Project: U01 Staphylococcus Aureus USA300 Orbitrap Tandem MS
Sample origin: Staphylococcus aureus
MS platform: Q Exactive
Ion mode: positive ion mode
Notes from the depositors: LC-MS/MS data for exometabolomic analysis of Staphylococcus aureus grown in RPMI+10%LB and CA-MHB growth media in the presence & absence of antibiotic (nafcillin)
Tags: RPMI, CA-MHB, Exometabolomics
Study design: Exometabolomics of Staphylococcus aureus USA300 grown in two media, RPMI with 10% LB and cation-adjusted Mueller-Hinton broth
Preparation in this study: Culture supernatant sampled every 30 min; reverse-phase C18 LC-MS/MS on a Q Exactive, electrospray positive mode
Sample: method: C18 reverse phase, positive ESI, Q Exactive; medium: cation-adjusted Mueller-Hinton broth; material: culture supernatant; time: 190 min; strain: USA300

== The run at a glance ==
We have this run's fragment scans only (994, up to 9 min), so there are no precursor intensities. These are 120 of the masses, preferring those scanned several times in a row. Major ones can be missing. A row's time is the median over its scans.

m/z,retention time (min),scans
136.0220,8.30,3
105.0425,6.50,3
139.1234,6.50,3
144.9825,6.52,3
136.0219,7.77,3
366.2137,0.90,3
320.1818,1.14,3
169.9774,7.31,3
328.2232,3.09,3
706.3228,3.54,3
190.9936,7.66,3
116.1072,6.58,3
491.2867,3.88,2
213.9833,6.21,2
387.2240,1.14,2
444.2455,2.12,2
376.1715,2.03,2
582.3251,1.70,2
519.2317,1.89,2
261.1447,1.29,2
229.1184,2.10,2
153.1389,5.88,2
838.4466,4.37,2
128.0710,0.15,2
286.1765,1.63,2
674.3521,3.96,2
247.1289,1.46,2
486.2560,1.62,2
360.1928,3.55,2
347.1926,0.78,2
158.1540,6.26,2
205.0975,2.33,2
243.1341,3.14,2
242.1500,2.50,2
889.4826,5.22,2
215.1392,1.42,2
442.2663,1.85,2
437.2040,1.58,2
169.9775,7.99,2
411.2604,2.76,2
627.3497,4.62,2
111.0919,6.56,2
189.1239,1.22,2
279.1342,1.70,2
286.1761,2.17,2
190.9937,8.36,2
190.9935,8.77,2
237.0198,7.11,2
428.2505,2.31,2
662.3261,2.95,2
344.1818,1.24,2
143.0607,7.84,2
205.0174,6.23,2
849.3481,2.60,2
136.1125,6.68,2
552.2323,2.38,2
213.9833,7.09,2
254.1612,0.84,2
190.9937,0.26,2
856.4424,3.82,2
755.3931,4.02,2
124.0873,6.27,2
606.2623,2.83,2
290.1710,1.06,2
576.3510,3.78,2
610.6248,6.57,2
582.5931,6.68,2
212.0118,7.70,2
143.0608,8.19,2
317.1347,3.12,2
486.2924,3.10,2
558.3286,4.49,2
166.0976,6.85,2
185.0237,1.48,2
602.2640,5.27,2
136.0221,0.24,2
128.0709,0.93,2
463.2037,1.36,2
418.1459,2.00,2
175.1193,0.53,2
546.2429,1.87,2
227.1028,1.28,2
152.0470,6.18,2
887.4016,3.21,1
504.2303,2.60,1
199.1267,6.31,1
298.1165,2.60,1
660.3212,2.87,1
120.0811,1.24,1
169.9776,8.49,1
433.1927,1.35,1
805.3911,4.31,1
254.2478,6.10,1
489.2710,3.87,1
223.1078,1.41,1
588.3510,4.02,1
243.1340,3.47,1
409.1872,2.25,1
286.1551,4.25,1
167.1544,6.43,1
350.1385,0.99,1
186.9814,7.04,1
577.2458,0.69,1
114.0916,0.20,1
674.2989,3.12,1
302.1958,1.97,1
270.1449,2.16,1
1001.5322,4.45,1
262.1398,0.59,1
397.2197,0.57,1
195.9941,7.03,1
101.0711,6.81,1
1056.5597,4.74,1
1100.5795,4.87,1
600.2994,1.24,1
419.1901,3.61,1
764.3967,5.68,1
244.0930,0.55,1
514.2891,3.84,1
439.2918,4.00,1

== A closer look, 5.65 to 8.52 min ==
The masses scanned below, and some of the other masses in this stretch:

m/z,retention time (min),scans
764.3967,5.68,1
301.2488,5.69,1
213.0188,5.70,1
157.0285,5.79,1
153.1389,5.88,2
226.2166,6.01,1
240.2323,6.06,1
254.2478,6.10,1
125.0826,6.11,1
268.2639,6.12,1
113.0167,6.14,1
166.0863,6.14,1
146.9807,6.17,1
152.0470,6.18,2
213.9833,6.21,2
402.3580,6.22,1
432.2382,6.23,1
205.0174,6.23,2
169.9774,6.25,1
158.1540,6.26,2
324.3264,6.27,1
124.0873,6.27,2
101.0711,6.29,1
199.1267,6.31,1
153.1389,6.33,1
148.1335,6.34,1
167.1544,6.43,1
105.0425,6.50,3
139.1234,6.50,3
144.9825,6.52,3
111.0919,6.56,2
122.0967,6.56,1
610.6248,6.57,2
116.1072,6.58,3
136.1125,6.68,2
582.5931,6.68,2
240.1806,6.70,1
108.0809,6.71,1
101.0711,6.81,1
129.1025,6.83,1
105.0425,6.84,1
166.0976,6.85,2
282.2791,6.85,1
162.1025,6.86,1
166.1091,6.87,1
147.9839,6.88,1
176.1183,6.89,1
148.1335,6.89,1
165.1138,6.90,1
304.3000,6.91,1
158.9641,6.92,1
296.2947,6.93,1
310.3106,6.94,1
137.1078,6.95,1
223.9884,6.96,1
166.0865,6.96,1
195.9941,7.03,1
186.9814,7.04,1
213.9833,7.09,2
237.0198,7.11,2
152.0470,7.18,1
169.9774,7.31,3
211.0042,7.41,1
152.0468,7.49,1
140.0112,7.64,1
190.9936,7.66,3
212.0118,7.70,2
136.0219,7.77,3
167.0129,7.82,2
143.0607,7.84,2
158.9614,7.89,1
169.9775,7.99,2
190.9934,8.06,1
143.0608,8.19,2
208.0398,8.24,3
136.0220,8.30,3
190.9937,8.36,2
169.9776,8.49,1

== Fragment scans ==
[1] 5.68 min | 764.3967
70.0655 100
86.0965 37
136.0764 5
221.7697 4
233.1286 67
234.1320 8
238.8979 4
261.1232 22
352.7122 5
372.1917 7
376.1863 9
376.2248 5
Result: Ion formula probably C39H54N7O9+.
Peaks: 376.1863: C19H26N3O5+ | 372.1917: C20H26N3O4+ | 261.1232: C14H17N2O3+ | 233.1286: C13H17N2O2+ | 136.0764: C8H10NO+ | 86.0965: C5H12N+ | 70.0655: C4H8N+

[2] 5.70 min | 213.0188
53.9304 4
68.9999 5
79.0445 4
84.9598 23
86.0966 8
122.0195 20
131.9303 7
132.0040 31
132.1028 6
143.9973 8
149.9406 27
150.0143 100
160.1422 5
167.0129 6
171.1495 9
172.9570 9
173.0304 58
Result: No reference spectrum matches. No formula scored well.

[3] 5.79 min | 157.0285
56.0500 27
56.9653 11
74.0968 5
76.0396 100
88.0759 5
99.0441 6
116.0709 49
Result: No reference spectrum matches. No formula scored well. Low-mass fragments fit 76.0396 C2H6NO2+.

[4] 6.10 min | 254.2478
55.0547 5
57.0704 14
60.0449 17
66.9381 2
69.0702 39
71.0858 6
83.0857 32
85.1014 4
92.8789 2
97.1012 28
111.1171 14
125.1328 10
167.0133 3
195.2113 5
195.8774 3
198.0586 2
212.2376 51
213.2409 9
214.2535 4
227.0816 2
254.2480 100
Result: Ion C16H32NO+, likely [M+H]+ of C16H31NO; structure open.
Peaks: 254.2480: C16H32NO+ precursor | 212.2376: C14H30N+ | 195.2113: C14H27+ | 125.1328: C9H17+ | 111.1171: C8H15+ | 97.1012: C7H13+ | 85.1014: C6H13+ | 83.0857: C6H11+ | 71.0858: C5H11+ | 69.0702: C5H9+ | 60.0449: C2H6NO+ | 57.0704: C4H9+ | 55.0547: C4H7+

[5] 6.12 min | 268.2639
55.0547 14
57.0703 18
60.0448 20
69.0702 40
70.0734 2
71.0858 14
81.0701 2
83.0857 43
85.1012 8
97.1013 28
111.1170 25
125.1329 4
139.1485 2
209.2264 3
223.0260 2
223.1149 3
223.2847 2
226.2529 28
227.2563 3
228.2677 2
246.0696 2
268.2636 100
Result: Ion formula probably C17H34NO+.
Peaks: 268.2636: C17H34NO+ precursor | 226.2529: C15H32N+ | 209.2264: C15H29+ | 139.1485: C10H19+ | 125.1329: C9H17+ | 111.1170: C8H15+ | 97.1013: C7H13+ | 85.1012: C6H13+ | 83.0857: C6H11+ | 81.0701: C6H9+ | 71.0858: C5H11+ | 69.0702: C5H9+ | 60.0448: C2H6NO+ | 57.0703: C4H9+ | 55.0547: C4H7+

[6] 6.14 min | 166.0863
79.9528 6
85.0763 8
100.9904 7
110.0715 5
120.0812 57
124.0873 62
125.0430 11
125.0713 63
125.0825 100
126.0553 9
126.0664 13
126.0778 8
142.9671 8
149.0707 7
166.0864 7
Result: Ion C9H12NO2+, likely [M+H]+ of C9H11NO2; structure open.

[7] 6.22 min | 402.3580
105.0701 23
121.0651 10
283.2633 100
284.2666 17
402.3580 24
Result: Ion formula probably C23H48NO4+.
Peaks: 402.3580: C23H48NO4+ precursor | 283.2633: C18H35O2+ | 121.0651: C8H9O+ | 105.0701: C8H9+

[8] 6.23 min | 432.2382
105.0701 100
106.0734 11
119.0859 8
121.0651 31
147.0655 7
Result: Ion formula probably C24H34NO6+.
Peaks: 147.0655: C6H11O4+ | 121.0651: C8H9O+ | 119.0859: C9H11+ | 105.0701: C8H9+

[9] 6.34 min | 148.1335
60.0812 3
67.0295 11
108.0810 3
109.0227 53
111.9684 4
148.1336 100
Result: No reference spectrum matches. No formula scored well. Low-mass fragments fit 60.0812 C3H10N+.

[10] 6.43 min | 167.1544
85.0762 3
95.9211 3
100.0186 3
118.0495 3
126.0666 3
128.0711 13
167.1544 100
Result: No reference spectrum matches. No formula scored well. Low-mass fragments fit 85.0762 C4H9N2+.

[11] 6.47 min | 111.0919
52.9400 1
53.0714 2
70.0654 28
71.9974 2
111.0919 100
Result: Ion formula C6H11N2+; adduct and structure open.
Peaks: 111.0919: C6H11N2+ precursor | 70.0654: C4H8N+

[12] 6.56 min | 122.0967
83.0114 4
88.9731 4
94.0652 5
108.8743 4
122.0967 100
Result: Ion C8H12N+, likely [M+H]+ of C8H11N; structure open.

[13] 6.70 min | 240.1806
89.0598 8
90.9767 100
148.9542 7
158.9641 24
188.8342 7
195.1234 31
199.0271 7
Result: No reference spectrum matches. No formula scored well. Precursor loses C2H7N to 195.1234.

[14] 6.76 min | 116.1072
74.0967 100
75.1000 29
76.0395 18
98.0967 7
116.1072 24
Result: Ion formula C6H14NO+; adduct and structure open.
Peaks: 116.1072: C6H14NO+ precursor | 98.0967: C6H12N+ | 74.0967: C4H12N+

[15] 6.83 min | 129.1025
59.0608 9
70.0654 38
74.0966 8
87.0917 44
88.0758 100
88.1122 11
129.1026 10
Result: Ion formula C6H13N2O+; adduct and structure open.
Peaks: 129.1026: C6H13N2O+ precursor | 88.0758: C4H10NO+ | 87.0917: C4H11N2+ | 74.0966: C4H12N+ | 70.0654: C4H8N+ | 59.0608: C2H7N2+

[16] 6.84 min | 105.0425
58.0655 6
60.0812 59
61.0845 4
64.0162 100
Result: Ion formula probably C4H6N2Na+. A better scan would help confirm this.
Peaks: 64.0162: C2H3NNa+

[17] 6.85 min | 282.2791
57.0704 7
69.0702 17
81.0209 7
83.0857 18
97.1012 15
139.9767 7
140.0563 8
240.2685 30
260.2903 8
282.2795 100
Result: Ion formula C18H36NO+; adduct and structure open.
Peaks: 282.2795: C18H36NO+ precursor | 240.2685: C16H34N+ | 97.1012: C7H13+ | 83.0857: C6H11+ | 69.0702: C5H9+ | 57.0704: C4H9+
Ranked candidates for C18H35NO [M+H]+: CCCCCCC=CCCCCCCCCNC(C)=O (in silico): 0.10 | something else: 0.90

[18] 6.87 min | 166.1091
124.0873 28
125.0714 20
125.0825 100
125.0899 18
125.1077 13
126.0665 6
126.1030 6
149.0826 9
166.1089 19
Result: Ion formula C7H12N5+; adduct and structure open.
Peaks: 166.1089: C7H12N5+ precursor | 149.0826: C7H9N4+ | 126.1030: C6H12N3+ | 125.0825: C5H9N4+ | 124.0873: C6H10N3+

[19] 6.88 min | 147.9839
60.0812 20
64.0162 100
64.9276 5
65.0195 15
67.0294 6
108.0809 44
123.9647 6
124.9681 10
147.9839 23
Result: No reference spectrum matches. No formula scored well.

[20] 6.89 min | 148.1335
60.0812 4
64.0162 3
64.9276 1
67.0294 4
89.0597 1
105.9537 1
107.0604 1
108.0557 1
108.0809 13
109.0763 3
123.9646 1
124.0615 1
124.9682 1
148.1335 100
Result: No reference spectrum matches. No formula scored well. Low-mass fragments fit 89.0597 C4H9O2+, 60.0812 C3H10N+.

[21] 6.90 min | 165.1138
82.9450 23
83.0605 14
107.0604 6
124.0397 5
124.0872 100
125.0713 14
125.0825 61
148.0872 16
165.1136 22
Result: Ion formula C8H13N4+; adduct and structure open.
Peaks: 165.1136: C8H13N4+ precursor | 148.0872: C8H10N3+ | 125.0825: C5H9N4+ | 124.0872: C6H10N3+ | 107.0604: C6H7N2+ | 83.0605: C4H7N2+

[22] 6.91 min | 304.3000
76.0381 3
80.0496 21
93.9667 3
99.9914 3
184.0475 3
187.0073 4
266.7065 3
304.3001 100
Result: Ion formula C21H38N+; adduct and structure open. Likely class: Pyridines and derivatives.
Peaks: 304.3001: C21H38N+ precursor | 80.0496: C5H6N+

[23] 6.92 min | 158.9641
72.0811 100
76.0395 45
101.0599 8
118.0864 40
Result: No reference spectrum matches. No formula scored well.

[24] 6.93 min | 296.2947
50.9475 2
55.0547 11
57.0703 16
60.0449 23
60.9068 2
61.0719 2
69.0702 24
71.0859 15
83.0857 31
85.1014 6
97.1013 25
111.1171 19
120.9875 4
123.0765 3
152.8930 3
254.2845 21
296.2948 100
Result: Ion formula C19H38NO+; adduct and structure open.
Peaks: 296.2948: C19H38NO+ precursor | 254.2845: C17H36N+ | 111.1171: C8H15+ | 97.1013: C7H13+ | 85.1014: C6H13+ | 83.0857: C6H11+ | 71.0859: C5H11+ | 69.0702: C5H9+ | 60.0449: C2H6NO+ | 57.0703: C4H9+ | 55.0547: C4H7+

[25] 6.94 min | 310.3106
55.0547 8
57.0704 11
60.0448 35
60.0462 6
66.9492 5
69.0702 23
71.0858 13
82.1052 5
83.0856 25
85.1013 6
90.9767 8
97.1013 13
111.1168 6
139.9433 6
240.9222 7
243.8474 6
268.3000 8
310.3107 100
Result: Ion formula C20H40NO+; adduct and structure open.
Peaks: 310.3107: C20H40NO+ precursor | 268.3000: C18H38N+ | 111.1168: C8H15+ | 97.1013: C7H13+ | 85.1013: C6H13+ | 83.0856: C6H11+ | 71.0858: C5H11+ | 69.0702: C5H9+ | 60.0448: C2H6NO+ | 57.0704: C4H9+ | 55.0547: C4H7+

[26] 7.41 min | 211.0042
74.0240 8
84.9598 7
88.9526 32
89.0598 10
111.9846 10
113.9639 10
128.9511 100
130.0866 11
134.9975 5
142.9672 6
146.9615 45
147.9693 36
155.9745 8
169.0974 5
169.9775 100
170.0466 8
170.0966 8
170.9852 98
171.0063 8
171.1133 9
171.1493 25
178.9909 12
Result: Reads as inorganic or metal-containing ion.

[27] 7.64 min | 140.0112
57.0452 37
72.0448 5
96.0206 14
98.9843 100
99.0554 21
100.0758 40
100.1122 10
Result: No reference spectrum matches. No formula scored well. Precursor loses CO2 to 96.0206.

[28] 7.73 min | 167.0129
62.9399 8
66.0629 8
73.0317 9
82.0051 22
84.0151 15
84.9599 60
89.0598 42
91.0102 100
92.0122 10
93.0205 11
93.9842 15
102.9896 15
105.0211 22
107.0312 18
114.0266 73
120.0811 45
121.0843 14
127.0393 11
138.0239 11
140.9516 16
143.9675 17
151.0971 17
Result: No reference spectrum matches. No formula scored well.

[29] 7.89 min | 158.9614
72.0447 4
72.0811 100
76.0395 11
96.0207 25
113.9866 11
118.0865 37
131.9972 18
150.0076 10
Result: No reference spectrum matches. No formula scored well.

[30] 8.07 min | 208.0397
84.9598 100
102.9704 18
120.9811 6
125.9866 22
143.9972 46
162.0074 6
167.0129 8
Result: Likely calcium adduct ion: CaC7H10N3O2+.

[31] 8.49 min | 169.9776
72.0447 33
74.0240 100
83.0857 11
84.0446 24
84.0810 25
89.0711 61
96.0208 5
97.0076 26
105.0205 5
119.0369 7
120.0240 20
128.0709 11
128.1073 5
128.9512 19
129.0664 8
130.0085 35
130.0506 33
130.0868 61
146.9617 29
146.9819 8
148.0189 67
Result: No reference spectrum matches. No formula scored well. Low-mass fragments fit 74.0240 C2H4NO2+.

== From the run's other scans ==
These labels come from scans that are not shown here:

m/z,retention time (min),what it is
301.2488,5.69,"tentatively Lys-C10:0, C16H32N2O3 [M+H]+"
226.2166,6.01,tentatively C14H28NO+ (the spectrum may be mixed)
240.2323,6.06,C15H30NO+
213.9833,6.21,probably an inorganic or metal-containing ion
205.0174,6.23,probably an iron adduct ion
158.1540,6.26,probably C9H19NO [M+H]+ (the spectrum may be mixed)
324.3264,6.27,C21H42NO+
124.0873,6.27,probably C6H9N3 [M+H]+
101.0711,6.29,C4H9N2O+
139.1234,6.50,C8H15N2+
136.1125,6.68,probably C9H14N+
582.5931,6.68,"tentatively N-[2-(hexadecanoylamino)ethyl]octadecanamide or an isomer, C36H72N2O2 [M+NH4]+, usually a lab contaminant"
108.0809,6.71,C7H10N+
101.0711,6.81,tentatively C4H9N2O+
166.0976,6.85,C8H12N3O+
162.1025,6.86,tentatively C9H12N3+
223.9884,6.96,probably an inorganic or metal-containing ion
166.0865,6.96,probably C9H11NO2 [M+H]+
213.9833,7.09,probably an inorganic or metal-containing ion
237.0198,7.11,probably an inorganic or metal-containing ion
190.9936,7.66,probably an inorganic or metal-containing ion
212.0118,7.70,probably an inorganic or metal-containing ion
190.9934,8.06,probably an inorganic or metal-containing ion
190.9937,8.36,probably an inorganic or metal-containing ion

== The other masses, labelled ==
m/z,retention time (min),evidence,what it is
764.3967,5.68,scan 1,tentatively C39H54N7O9+
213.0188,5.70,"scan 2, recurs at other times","unassigned (perhaps background, or a peak's tail)"
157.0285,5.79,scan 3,unassigned
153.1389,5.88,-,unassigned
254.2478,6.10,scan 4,probably C16H31NO [M+H]+
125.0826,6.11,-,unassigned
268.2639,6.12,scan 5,tentatively C17H34NO+
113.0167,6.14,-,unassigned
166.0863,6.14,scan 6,probably C9H11NO2 [M+H]+
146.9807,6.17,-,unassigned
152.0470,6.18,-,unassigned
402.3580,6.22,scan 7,tentatively C23H48NO4+
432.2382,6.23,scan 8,tentatively C24H34NO6+
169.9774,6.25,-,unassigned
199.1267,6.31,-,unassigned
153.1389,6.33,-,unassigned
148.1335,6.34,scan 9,unassigned
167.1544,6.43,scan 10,unassigned
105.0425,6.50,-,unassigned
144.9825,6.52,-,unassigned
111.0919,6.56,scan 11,C6H11N2+
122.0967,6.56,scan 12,probably C8H11N [M+H]+
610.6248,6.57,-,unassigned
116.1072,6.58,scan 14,C6H14NO+
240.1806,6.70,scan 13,unassigned
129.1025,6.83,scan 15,C6H13N2O+
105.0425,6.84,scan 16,tentatively C4H6N2Na+
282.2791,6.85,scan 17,C18H36NO+
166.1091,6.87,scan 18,C7H12N5+
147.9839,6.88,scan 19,unassigned
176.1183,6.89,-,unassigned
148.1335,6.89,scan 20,unassigned
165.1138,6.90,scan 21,C8H13N4+
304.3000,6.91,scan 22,C21H38N+
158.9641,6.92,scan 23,unassigned
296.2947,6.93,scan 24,C19H38NO+
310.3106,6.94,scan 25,C20H40NO+
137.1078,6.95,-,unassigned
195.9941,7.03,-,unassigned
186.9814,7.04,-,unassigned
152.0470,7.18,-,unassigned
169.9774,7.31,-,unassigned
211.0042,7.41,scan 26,probably an inorganic or metal-containing ion
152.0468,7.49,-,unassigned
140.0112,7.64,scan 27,unassigned
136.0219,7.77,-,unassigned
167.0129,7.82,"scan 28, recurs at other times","unassigned (perhaps background, or a peak's tail)"
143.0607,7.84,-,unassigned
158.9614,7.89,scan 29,unassigned
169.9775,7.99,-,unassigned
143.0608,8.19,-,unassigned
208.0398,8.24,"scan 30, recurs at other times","probably a calcium adduct ion (perhaps background, or a peak's tail)"
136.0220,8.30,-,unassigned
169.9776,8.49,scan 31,unassigned